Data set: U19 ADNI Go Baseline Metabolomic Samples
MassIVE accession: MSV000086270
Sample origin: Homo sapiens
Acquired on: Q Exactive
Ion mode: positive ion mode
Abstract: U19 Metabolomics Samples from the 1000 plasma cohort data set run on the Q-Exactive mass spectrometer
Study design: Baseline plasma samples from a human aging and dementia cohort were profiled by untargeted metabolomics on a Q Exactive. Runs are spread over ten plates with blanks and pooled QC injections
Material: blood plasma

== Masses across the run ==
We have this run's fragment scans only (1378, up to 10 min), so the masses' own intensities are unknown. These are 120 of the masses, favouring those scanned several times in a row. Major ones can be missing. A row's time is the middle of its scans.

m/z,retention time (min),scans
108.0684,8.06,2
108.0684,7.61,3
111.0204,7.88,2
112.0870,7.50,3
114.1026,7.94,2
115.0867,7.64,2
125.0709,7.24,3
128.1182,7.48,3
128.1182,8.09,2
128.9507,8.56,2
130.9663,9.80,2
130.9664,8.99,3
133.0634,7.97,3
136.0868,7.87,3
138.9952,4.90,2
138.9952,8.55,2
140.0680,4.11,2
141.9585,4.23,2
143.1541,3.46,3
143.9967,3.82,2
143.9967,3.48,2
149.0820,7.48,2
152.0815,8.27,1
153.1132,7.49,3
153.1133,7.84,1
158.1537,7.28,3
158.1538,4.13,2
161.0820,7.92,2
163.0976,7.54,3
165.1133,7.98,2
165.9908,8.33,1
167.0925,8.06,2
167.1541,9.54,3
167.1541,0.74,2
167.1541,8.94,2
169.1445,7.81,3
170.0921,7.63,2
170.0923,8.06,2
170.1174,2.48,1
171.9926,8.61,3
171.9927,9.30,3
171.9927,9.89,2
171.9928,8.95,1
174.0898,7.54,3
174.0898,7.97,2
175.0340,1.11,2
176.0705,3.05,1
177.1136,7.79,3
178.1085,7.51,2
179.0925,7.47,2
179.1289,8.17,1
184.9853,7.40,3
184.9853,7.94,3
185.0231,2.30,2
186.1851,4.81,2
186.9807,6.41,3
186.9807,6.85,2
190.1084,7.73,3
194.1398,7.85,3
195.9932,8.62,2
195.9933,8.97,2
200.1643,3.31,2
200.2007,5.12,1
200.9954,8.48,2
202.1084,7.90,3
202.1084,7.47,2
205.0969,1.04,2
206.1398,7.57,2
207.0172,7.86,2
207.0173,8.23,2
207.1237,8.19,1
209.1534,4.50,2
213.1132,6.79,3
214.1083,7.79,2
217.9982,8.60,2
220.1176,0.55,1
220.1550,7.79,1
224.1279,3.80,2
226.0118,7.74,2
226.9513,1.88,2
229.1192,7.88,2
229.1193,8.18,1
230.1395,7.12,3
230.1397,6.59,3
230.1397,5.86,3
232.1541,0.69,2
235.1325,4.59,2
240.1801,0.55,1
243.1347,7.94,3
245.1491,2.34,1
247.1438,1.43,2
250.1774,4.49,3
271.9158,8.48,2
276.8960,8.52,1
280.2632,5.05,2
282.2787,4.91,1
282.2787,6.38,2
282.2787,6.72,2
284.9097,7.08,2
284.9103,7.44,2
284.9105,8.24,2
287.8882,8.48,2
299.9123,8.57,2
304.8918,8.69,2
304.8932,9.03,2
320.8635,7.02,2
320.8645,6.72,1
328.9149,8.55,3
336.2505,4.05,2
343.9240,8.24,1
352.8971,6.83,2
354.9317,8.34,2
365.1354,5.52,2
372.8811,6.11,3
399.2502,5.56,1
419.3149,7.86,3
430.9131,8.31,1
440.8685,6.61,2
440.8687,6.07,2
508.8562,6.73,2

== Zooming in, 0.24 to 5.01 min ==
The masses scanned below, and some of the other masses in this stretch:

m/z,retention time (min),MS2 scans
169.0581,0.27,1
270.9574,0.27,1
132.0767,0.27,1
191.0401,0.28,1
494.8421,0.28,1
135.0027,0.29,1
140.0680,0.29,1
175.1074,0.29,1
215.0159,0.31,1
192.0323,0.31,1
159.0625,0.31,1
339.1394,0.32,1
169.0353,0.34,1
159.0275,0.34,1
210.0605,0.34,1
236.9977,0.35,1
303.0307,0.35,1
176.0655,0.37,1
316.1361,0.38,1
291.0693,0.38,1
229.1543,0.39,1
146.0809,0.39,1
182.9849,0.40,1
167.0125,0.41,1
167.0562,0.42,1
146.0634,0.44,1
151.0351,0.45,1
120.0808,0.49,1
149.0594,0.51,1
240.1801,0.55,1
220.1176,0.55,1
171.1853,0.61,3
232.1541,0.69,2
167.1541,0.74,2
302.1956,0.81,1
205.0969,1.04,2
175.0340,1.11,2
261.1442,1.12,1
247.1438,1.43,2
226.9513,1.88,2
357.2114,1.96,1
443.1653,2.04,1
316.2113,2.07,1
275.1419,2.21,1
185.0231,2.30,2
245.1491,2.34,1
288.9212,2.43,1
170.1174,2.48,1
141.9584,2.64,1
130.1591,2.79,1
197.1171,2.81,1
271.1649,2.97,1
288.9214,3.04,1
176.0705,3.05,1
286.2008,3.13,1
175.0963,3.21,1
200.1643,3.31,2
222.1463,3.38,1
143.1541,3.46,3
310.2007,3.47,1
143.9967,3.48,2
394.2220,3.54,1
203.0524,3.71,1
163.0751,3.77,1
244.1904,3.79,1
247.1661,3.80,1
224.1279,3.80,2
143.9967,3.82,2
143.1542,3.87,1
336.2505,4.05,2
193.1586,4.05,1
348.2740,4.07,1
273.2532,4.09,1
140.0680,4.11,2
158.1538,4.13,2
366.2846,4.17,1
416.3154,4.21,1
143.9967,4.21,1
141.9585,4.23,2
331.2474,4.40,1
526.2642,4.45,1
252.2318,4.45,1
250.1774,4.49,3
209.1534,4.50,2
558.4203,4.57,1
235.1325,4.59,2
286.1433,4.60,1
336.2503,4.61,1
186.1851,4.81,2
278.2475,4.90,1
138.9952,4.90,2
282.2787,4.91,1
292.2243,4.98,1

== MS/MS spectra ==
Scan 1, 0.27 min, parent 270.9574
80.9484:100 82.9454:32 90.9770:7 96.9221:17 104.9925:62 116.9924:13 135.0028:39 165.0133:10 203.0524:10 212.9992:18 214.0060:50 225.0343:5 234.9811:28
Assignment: Likely inorganic or metal-containing ion. A better scan would help confirm this. Confidence 0.78.

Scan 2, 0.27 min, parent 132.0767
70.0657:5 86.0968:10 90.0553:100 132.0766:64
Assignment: Likely Creatine, CN(CC(=O)O)C(=N)N (C4H9N3O2, [M+H]+). Confidence 0.89. Class: Carboxylic acids and derivatives.
Ranked candidates for C4H9N3O2 [M+H]+:
Creatine, CN(CC(=O)O)C(=N)N, p=89%
something else, p=11%
Peaks:
90.0553 C3H8NO2+ (loss of CH2N2)
132.0766 C4H10N3O2+ precursor

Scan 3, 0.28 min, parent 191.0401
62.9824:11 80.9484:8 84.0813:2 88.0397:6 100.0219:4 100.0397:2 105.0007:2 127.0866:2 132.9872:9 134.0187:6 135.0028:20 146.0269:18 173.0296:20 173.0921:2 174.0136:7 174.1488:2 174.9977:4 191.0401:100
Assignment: Neutral losses: NH3 to 174.0136, H2O to 173.0296.

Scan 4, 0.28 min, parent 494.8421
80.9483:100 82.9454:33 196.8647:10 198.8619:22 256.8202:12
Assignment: Likely inorganic or metal-containing ion. Confidence 0.80.

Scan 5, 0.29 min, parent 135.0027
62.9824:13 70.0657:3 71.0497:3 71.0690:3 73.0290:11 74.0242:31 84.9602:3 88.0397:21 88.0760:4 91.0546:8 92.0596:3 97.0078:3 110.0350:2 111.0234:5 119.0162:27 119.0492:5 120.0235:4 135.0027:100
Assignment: Unknown.

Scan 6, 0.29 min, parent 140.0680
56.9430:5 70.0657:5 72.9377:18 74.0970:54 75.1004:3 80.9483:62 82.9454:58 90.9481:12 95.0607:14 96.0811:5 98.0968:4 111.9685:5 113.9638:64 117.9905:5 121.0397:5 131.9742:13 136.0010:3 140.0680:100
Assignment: Likely inorganic or metal-containing ion. A better scan would help confirm this. Confidence 0.78.

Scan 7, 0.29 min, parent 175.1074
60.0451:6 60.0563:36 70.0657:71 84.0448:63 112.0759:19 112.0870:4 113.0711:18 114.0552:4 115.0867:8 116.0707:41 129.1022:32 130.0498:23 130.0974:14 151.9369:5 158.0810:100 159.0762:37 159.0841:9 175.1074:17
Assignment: C7H15N2O3+; most likely C7H14N2O3 as [M+H]+. No structure assigned. Confidence 0.83. Class: Carboxylic acids and derivatives.
Peaks:
60.0451 C2H6NO+ (loss of C5H9NO2)
70.0657 C4H8N+ (loss of C3H7NO3)
84.0448 C4H6NO+ (loss of C3H9NO2)
112.0759 C6H10NO+ (loss of CH5NO2)
113.0711 C5H9N2O+ (loss of C2H6O2)
114.0552 C5H8NO2+ (loss of C2H7NO)
115.0867 C5H11N2O+ (loss of C2H4O2)
116.0707 C5H10NO2+ (loss of C2H5NO)
129.1022 C6H13N2O+ (loss of CH2O2)
130.0498 C5H8NO3+ (loss of C2H7N)
158.0810 C7H12NO3+ (loss of NH3)
159.0762 C6H11N2O3+ (loss of CH4)
175.1074 C7H15N2O3+ precursor

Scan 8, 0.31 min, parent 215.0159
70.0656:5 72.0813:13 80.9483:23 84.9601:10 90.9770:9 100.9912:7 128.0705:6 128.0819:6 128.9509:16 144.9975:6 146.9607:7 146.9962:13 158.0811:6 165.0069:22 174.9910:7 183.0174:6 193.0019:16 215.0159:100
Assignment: Not annotated.

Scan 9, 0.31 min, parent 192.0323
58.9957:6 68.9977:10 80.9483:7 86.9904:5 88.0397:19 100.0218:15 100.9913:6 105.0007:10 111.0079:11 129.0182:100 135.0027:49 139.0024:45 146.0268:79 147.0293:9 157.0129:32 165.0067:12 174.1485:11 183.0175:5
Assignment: C6H10NO4S+; most likely C6H9NO4S as [M+H]+. No structure assigned. Confidence 0.83. Class: Carboxylic acids and derivatives.
Ranked candidates for C6H9NO4S [M+H]+:
2-methyl-1,3-thiazolidine-2,4-dicarboxylic acid, CC1(C(=O)O)NC(C(=O)O)CS1, p=45%
2-(carboxymethyl)-1,3-thiazolidine-4-carboxylic acid, O=C(O)CC1NC(C(=O)O)CS1, p=16%
thiomorpholine-3,5-dicarboxylic acid, O=C(O)C1CSCC(C(=O)O)N1, p=7%
something else, p=32%
Peaks:
58.9957 C2H3S+ (loss of C4H7NO4)
68.9977 C3HO2+ (loss of C3H9NO2S)
86.9904 C3H3OS+ (loss of C3H7NO3)
88.0397 C3H6NO2+ (loss of C3H4O2S)
100.0218 C4H6NS+ (loss of C2H4O4)
105.0007 C3H5O2S+ (loss of C3H5NO2)
111.0079 C5H3O3+
129.0182 C5H5O4+ (loss of CH5NS)
146.0268 C5H8NO2S+ (loss of CH2O2)

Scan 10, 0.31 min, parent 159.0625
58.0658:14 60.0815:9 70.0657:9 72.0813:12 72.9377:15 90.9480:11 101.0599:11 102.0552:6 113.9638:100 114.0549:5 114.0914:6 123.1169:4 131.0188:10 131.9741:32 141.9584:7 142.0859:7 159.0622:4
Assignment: Fragments with one fitting formula: 102.0552 C4H8NO2+.

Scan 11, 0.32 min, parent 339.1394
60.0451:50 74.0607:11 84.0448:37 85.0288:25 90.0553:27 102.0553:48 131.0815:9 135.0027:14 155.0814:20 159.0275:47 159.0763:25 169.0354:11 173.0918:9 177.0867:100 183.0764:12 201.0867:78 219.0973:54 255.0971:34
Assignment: C12H23N2O9+; most likely C12H22N2O9 as [M+H]+. No structure assigned. Confidence 0.99. Class: Carboxylic acids and derivatives.
Peaks:
60.0451 C2H6NO+
74.0607 C3H8NO+
84.0448 C4H6NO+
85.0288 C4H5O2+
90.0553 C3H8NO2+
102.0553 C4H8NO2+
131.0815 C5H11N2O2+
135.0027 C2H3N2O5+
155.0814 C7H11N2O2+ (loss of C5H12O7)
159.0763 C6H11N2O3+ (loss of C6H12O6)
173.0918 C7H13N2O3+ (loss of C5H10O6)
177.0867 C6H13N2O4+ (loss of C6H10O5)
183.0764 C8H11N2O3+
201.0867 C8H13N2O4+ (loss of C4H10O5)
219.0973 C8H15N2O5+ (loss of C4H8O4)
255.0971 C11H15N2O5+

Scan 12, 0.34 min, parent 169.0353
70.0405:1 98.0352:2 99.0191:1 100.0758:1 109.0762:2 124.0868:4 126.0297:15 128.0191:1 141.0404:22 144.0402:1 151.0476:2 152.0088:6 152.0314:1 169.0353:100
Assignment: Likely Uric acid, O=c1[nH]c(=O)c2[nH]c(O)nc2[nH]1 (C5H4N4O3, [M+H]+). Confidence 0.85. Class: Imidazopyrimidines.
Ranked candidates for C5H4N4O3 [M+H]+:
Uric acid, O=c1[nH]c(=O)c2[nH]c(O)nc2[nH]1, p=85%
2,4-dihydro-1H-pyrazolo[4,3-d]pyrimidine-3,5,7-trione, O=c1[nH]c(=O)c2[nH][nH]c(=O)c2[nH]1, p=4%
something else, p=11%
Peaks:
98.0352 C3H4N3O+ (loss of C2HNO2)
99.0191 C3H3N2O2+ (loss of C2H2N2O)
126.0297 C4H4N3O2+ (loss of HNCO)
141.0404 C4H5N4O2+ (loss of CO)
169.0353 C5H5N4O3+ precursor

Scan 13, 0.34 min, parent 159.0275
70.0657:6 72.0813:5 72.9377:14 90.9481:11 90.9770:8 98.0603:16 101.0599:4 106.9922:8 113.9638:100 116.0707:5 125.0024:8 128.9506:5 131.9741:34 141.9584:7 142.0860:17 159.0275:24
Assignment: Likely inorganic or metal-containing ion. A better scan would help confirm this. Confidence 0.78.

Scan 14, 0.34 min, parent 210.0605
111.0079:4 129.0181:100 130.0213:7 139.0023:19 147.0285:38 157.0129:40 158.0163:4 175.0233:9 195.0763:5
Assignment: Citric acid, C6H8O7, [M+NH4]+, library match (level 2). SMILES O=C(O)CC(O)(CC(=O)O)C(=O)O.
Peaks:
111.0079 C5H3O3+
129.0181 C5H5O4+
147.0285 C5H7O5+ (loss of CH5NO2)
157.0129 C6H5O5+ (loss of 2 H2O + NH3)
175.0233 C6H7O6+ (loss of H2O + NH3)

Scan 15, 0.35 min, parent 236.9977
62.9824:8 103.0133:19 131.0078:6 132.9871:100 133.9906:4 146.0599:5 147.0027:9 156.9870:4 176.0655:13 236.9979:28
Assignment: Comes out with scan 14, and together they fit one molecule, C6H8O7, as [M+NH4]+ there and [M+2Na-H]+ here. From this scan alone: Likely inorganic or metal-containing ion. A better scan would help confirm this. Confidence 0.78.

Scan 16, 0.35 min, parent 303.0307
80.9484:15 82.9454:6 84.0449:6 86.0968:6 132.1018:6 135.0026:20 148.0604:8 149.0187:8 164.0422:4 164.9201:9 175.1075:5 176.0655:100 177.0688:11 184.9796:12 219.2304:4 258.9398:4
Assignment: Fragments with one fitting formula: 86.0968 C5H12N+.

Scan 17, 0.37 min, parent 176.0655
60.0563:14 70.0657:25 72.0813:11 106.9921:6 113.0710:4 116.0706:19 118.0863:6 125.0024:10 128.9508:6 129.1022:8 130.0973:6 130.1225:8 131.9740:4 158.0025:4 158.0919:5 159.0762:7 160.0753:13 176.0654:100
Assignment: Fragments with one fitting formula: 113.0710 C5H9N2O+.

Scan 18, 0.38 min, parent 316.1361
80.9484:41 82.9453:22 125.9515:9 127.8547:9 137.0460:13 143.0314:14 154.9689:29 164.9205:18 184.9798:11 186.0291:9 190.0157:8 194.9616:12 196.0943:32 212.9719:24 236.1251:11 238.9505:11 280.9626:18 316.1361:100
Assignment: The ion is C12H23NNaO7+. A better scan would help confirm this. Much of the strong signal is not assigned to this ion.

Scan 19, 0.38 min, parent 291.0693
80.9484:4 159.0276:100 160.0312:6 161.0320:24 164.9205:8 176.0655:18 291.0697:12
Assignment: Likely Inosine, O=c1nc[nH]c2c1ncn2C1OC(CO)C(O)C1O (C10H12N4O5, [M+Na]+). Confidence 0.81.
Ranked candidates for C10H12N4O5 [M+Na]+:
Inosine, O=c1nc[nH]c2c1ncn2C1OC(CO)C(O)C1O, p=81%
Allopurinol riboside, OCC1OC(n2ncc3c(O)ncnc32)C(O)C1O, p=3%
something else, p=16%
Peaks:
159.0276 C5H4N4NaO+ (loss of C5H8O4)
291.0697 C10H12N4NaO5+ precursor

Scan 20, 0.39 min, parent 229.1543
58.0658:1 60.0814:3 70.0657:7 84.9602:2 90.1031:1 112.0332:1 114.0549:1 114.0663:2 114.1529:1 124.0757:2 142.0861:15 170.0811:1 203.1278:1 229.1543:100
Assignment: [M]+ of C11H21N2O3; best candidate, uncertain: Tmap, CC(C(=O)N1CCCC1C(=O)[O-])[N+](C)(C)C. Confidence 0.69. Class: Carboxylic acids and derivatives.
Ranked candidates for C11H20N2O3 [M]+:
Tmap, CC(C(=O)N1CCCC1C(=O)[O-])[N+](C)(C)C, p=69%
something else, p=31%
Peaks:
58.0658 C3H8N+ (loss of C8H13NO3)
60.0814 C3H10N+ (loss of C8H11NO3)
70.0657 C4H8N+ (loss of C7H13NO3)
114.0549 C5H8NO2+ (loss of C6H13NO)
124.0757 C7H10NO+ (loss of C4H11NO2)
142.0861 C7H12NO2+ (loss of C4H9NO)
170.0811 C8H12NO3+ (loss of C3H9N)
229.1543 C11H21N2O3+ precursor

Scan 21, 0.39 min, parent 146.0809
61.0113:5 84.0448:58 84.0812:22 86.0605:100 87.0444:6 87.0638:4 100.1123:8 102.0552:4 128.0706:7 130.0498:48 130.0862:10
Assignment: Likely 4-acetamidobutanoate, CC(=O)NCCCC(=O)O (C6H11NO3, [M+H]+). Confidence 0.83. Class: Carboxylic acids and derivatives.
Ranked candidates for C6H11NO3 [M+H]+:
4-acetamidobutanoate, CC(=O)NCCCC(=O)O, p=83%
something else, p=17%
Peaks:
84.0448 C4H6NO+ (loss of C2H6O2)
84.0812 C5H10N+ (loss of CH2O3)
86.0605 C4H8NO+ from *CCNC(C)=O
87.0444 C4H7O2+ from *CCCC(=O)O
102.0552 C4H8NO2+ (loss of C2H4O)
128.0706 C6H10NO2+ (loss of H2O)
130.0498 C5H8NO3+ (loss of CH4)

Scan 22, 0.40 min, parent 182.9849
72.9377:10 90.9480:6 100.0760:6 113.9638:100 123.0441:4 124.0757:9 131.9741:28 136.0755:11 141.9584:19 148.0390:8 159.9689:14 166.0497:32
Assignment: Likely inorganic or metal-containing ion. Confidence 0.80.

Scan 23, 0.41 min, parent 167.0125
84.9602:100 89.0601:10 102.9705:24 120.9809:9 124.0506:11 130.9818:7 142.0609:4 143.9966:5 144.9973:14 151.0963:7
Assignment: Likely inorganic or metal-containing ion. Confidence 0.80.

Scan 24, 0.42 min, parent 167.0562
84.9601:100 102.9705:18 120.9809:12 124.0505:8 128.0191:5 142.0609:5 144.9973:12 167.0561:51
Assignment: C6H7N4O2+; most likely C6H6N4O2 as [M+H]+. No structure assigned. Much of the strong signal is not assigned to this ion.

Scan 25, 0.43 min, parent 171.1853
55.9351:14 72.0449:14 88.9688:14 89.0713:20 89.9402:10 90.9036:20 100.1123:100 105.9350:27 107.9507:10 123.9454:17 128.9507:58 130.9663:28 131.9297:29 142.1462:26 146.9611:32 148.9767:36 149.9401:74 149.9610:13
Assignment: C10H23N2+; most likely C10H22N2 as [M+H]+. No structure assigned. Much of the strong signal is not assigned to this ion.

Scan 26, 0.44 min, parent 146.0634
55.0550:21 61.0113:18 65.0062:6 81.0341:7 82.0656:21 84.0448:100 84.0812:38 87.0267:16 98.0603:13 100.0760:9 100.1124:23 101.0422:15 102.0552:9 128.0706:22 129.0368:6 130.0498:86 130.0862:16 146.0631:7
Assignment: Ion formula probably C6H12NOS+. Confidence 0.70.
Ranked candidates for C6H11NOS [M+H]+:
5-methylsulfinylpentyl nitrile, C[S+]([O-])CCCCC#N, p=13%
something else, p=87%
Peaks:
55.0550 C4H7+ (loss of C2H5NOS)
61.0113 C2H5S+ (loss of C4H7NO)
65.0062 CH5OS+ (loss of C5H7N)
81.0341 C5H5O+
82.0656 C5H8N+ (loss of CH4OS)
84.0448 C4H6NO+ (loss of C2H6S)
84.0812 C5H10N+ (loss of CH2OS)
87.0267 C4H7S+ (loss of C2H5NO)
98.0603 C5H8NO+ (loss of CH4S)
100.0760 C5H10NO+ (loss of CH2S)
101.0422 C5H9S+ (loss of CH3NO)
129.0368 C6H9OS+ (loss of NH3)
146.0631 C6H12NOS+ precursor

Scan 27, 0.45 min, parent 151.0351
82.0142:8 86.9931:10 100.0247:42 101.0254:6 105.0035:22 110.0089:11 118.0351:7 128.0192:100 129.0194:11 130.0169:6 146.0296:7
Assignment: Reads as magnesium adduct ion (MgC5H7N2O2+). Confidence 0.79.

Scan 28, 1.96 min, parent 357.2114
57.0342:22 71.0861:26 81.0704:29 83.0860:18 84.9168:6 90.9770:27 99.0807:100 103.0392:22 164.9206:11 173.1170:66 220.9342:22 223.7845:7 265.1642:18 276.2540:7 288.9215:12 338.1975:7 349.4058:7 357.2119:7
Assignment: C15H33O9+; most likely C15H32O9 as [M+H]+. No structure assigned. Confidence 0.94. Class: Glycerolipids.
Ranked candidates for C15H32O9 [M+H]+:
CCC(COCC(O)CO)(COCC(O)CO)COCC(O)CO, p=53%
3-[5,6-bis(2,3-dihydroxypropoxy)hexoxy]propane-1,2-diol, OCC(O)COCCCCC(COCC(O)CO)OCC(O)CO, p=4%
CCC(COC(CO)CO)(COC(CO)CO)COC(CO)CO (in silico), p=4%
something else, p=39%
Peaks:
57.0342 C3H5O+
71.0861 C5H11+
81.0704 C6H9+
83.0860 C6H11+
99.0807 C6H11O+
103.0392 C4H7O3+
173.1170 C9H17O3+
265.1642 C12H25O6+ (loss of C3H8O3)
357.2119 C15H33O9+ precursor

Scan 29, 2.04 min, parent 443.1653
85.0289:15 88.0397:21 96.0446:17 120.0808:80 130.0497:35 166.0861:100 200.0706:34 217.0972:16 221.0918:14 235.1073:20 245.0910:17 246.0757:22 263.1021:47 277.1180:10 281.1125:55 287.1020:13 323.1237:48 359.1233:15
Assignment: C19H27N2O10+; most likely C19H26N2O10 as [M+H]+. No structure assigned. Confidence 0.97. Class: Carboxylic acids and derivatives.
Peaks:
85.0289 C4H5O2+
88.0397 C3H6NO2+
96.0446 C5H6NO+
120.0808 C8H10N+
130.0497 C5H8NO3+
166.0861 C9H12NO2+
200.0706 C12H10NO2+
217.0972 C12H13N2O2+
221.0918 C11H13N2O3+
235.1073 C12H15N2O3+
246.0757 C13H12NO4+ (loss of C6H15NO6)
263.1021 C13H15N2O4+ (loss of C6H12O6)
277.1180 C14H17N2O4+ (loss of C5H10O6)
281.1125 C13H17N2O5+ (loss of C6H10O5)
323.1237 C15H19N2O6+ (loss of C4H8O4)
359.1233 C18H19N2O6+

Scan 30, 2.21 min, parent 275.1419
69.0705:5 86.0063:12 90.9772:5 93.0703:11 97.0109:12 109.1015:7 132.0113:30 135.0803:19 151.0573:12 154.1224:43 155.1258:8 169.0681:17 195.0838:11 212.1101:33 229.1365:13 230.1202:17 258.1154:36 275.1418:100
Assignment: C12H23N2O3S+; most likely C12H22N2O3S as [M+H]+. No structure assigned. Confidence 0.80. Class: Carboxylic acids and derivatives.
Ranked candidates for C12H22N2O3S [M+H]+:
NC(=O)CCCCCCCC1NC(C(=O)O)CS1 (in silico), p=13%
something else, p=87%
Peaks:
69.0705 C5H9+
86.0063 C3H4NS+ (loss of C9H19NO3)
93.0703 C7H9+ (loss of C5H14N2O3S)
97.0109 C5H5S+ (loss of C7H18N2O3)
109.1015 C8H13+ (loss of C4H10N2O3S)
132.0113 C4H6NO2S+ (loss of C8H17NO)
135.0803 C9H11O+
151.0573 C9H11S+
154.1224 C9H16NO+ (loss of C3H7NO2S)
169.0681 C9H13OS+ (loss of C3H10N2O2)
195.0838 C11H15OS+
212.1101 C11H18NOS+ (loss of CH5NO2)
229.1365 C11H21N2OS+ (loss of CH2O2)
230.1202 C11H20NO2S+ (loss of CH3NO)
258.1154 C12H20NO3S+ (loss of NH3)
275.1418 C12H23N2O3S+ precursor

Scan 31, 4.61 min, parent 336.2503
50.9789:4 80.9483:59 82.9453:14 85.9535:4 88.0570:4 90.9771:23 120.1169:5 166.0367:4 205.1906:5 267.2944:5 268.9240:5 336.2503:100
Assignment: Ion formula probably C18H35NNaO3+. Another ion of the same compound would help confirm this.

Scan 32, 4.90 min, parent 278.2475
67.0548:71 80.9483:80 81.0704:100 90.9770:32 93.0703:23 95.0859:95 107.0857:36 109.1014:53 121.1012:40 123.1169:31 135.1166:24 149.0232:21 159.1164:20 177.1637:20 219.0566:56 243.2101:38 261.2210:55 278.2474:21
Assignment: The ion is C18H32NO+. Confidence 0.96.
Peaks:
67.0548 C5H7+
81.0704 C6H9+ (loss of C12H23NO)
93.0703 C7H9+ (loss of C11H23NO)
95.0859 C7H11+ (loss of C11H21NO)
107.0857 C8H11+ (loss of C10H21NO)
109.1014 C8H13+ (loss of C10H19NO)
121.1012 C9H13+ (loss of C9H19NO)
123.1169 C9H15+ (loss of C9H17NO)
135.1166 C10H15+ (loss of C8H17NO)
177.1637 C13H21+ (loss of C5H11NO)
243.2101 C18H27+ (loss of H2O + NH3)
261.2210 C18H29O+ (loss of NH3)
278.2474 C18H32NO+ precursor

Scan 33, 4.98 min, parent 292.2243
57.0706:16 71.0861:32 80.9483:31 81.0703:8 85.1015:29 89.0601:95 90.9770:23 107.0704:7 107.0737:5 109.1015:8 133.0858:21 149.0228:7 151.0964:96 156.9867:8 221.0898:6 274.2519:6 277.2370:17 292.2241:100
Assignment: The ion is C16H31NNaO2+. Another ion of the same compound would help confirm this. Confidence 0.93.
Peaks:
57.0706 C4H9+
71.0861 C5H11+
81.0703 C6H9+
85.1015 C6H13+
109.1015 C8H13+ (loss of C8H18NNaO2)
292.2241 C16H31NNaO2+ precursor

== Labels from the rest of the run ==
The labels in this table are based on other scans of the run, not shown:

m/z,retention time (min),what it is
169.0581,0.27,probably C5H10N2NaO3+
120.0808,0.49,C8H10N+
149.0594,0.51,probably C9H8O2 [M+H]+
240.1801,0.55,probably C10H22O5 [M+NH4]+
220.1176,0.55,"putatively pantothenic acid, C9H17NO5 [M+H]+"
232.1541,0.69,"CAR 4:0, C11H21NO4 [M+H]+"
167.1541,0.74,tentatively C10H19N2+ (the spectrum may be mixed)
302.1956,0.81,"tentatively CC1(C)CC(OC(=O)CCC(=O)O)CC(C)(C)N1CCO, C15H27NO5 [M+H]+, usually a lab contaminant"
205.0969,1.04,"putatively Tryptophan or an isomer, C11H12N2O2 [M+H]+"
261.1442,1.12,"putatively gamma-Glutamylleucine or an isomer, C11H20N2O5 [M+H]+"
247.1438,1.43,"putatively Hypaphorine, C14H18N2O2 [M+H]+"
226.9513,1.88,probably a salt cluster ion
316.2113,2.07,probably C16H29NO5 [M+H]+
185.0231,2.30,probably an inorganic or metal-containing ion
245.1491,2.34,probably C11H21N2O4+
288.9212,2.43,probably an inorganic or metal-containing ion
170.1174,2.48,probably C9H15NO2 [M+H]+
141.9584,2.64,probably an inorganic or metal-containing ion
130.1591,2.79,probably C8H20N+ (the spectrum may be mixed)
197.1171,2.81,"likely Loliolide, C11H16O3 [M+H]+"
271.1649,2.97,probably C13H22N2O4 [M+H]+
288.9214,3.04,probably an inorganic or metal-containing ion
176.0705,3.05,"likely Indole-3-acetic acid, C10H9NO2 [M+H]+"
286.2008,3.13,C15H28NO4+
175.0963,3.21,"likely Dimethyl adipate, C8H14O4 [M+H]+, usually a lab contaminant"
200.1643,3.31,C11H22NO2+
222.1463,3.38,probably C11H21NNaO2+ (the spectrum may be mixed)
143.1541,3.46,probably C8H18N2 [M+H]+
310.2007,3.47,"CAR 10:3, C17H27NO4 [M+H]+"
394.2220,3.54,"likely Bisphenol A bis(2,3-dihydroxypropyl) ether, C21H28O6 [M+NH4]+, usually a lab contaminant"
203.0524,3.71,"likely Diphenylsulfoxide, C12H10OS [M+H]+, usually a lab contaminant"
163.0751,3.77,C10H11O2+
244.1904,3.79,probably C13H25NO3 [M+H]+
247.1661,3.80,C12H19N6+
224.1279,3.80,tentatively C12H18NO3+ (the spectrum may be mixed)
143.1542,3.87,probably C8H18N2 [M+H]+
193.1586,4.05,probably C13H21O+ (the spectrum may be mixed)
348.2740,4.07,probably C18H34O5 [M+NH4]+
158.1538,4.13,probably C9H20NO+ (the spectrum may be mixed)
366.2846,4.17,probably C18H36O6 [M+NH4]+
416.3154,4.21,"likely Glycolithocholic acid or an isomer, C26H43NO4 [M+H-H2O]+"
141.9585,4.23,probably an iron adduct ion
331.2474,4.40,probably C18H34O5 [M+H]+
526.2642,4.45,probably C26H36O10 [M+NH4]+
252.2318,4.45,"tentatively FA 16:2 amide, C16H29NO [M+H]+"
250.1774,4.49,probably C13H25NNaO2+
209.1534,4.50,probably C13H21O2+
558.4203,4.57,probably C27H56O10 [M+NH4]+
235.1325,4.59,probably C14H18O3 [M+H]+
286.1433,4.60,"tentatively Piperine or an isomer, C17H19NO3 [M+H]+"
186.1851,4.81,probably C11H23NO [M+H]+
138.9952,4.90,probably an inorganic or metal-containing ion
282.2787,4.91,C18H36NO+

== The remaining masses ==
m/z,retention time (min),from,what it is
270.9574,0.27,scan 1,probably an inorganic or metal-containing ion
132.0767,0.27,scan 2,"likely Creatine, C4H9N3O2 [M+H]+"
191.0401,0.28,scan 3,unknown
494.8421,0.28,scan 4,probably an inorganic or metal-containing ion
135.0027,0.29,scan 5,unknown
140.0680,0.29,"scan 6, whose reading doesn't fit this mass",unknown
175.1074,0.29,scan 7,probably C7H14N2O3 [M+H]+
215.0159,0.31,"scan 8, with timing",probably [M+Na]+ of the molecule that gives 210.0605 (putatively Citric acid)
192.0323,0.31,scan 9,probably C6H9NO4S [M+H]+
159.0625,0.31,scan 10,unknown
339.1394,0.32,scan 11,probably C12H22N2O9 [M+H]+
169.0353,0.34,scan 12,"likely Uric acid, C5H4N4O3 [M+H]+"
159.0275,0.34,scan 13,probably an inorganic or metal-containing ion
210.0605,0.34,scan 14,"putatively Citric acid, C6H8O7 [M+NH4]+"
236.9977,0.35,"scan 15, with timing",probably [M+2Na-H]+ of the molecule that gives 210.0605 (putatively Citric acid)
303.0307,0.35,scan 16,unknown
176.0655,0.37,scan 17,unknown
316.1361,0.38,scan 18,probably C12H23NNaO7+ (the spectrum may be mixed)
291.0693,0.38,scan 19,"likely Inosine, C10H12N4O5 [M+Na]+"
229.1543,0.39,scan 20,"tentatively Tmap, C11H21N2O3 [M]+"
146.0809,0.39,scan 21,"likely 4-acetamidobutanoate, C6H11NO3 [M+H]+"
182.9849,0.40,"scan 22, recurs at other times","probably an inorganic or metal-containing ion (perhaps background, or a peak's tail)"
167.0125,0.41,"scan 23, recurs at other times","probably an inorganic or metal-containing ion (perhaps background, or a peak's tail)"
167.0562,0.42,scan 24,probably C6H6N4O2 [M+H]+ (the spectrum may be mixed)
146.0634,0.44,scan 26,tentatively C6H12NOS+
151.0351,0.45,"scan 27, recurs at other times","probably a magnesium adduct ion (perhaps background, or a peak's tail)"
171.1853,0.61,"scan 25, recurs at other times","probably C10H22N2 [M+H]+ (the spectrum may be mixed) (perhaps background, or a peak's tail)"
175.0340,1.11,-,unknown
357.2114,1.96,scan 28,probably C15H32O9 [M+H]+
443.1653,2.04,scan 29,probably C19H26N2O10 [M+H]+
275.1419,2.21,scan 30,probably C12H22N2O3S [M+H]+
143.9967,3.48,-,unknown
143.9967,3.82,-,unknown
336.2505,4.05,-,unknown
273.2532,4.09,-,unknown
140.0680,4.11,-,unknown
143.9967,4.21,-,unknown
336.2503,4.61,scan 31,tentatively C18H35NNaO3+
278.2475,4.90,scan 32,C18H32NO+
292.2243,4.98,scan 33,probably C16H31NNaO2+

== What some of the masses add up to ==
- At 0.34 min, 3 masses probably come from one molecule, putatively Citric acid (C6H8O7): 210.0605 [M+NH4]+, 215.0159 [M+Na]+ and 236.9977 [M+2Na-H]+.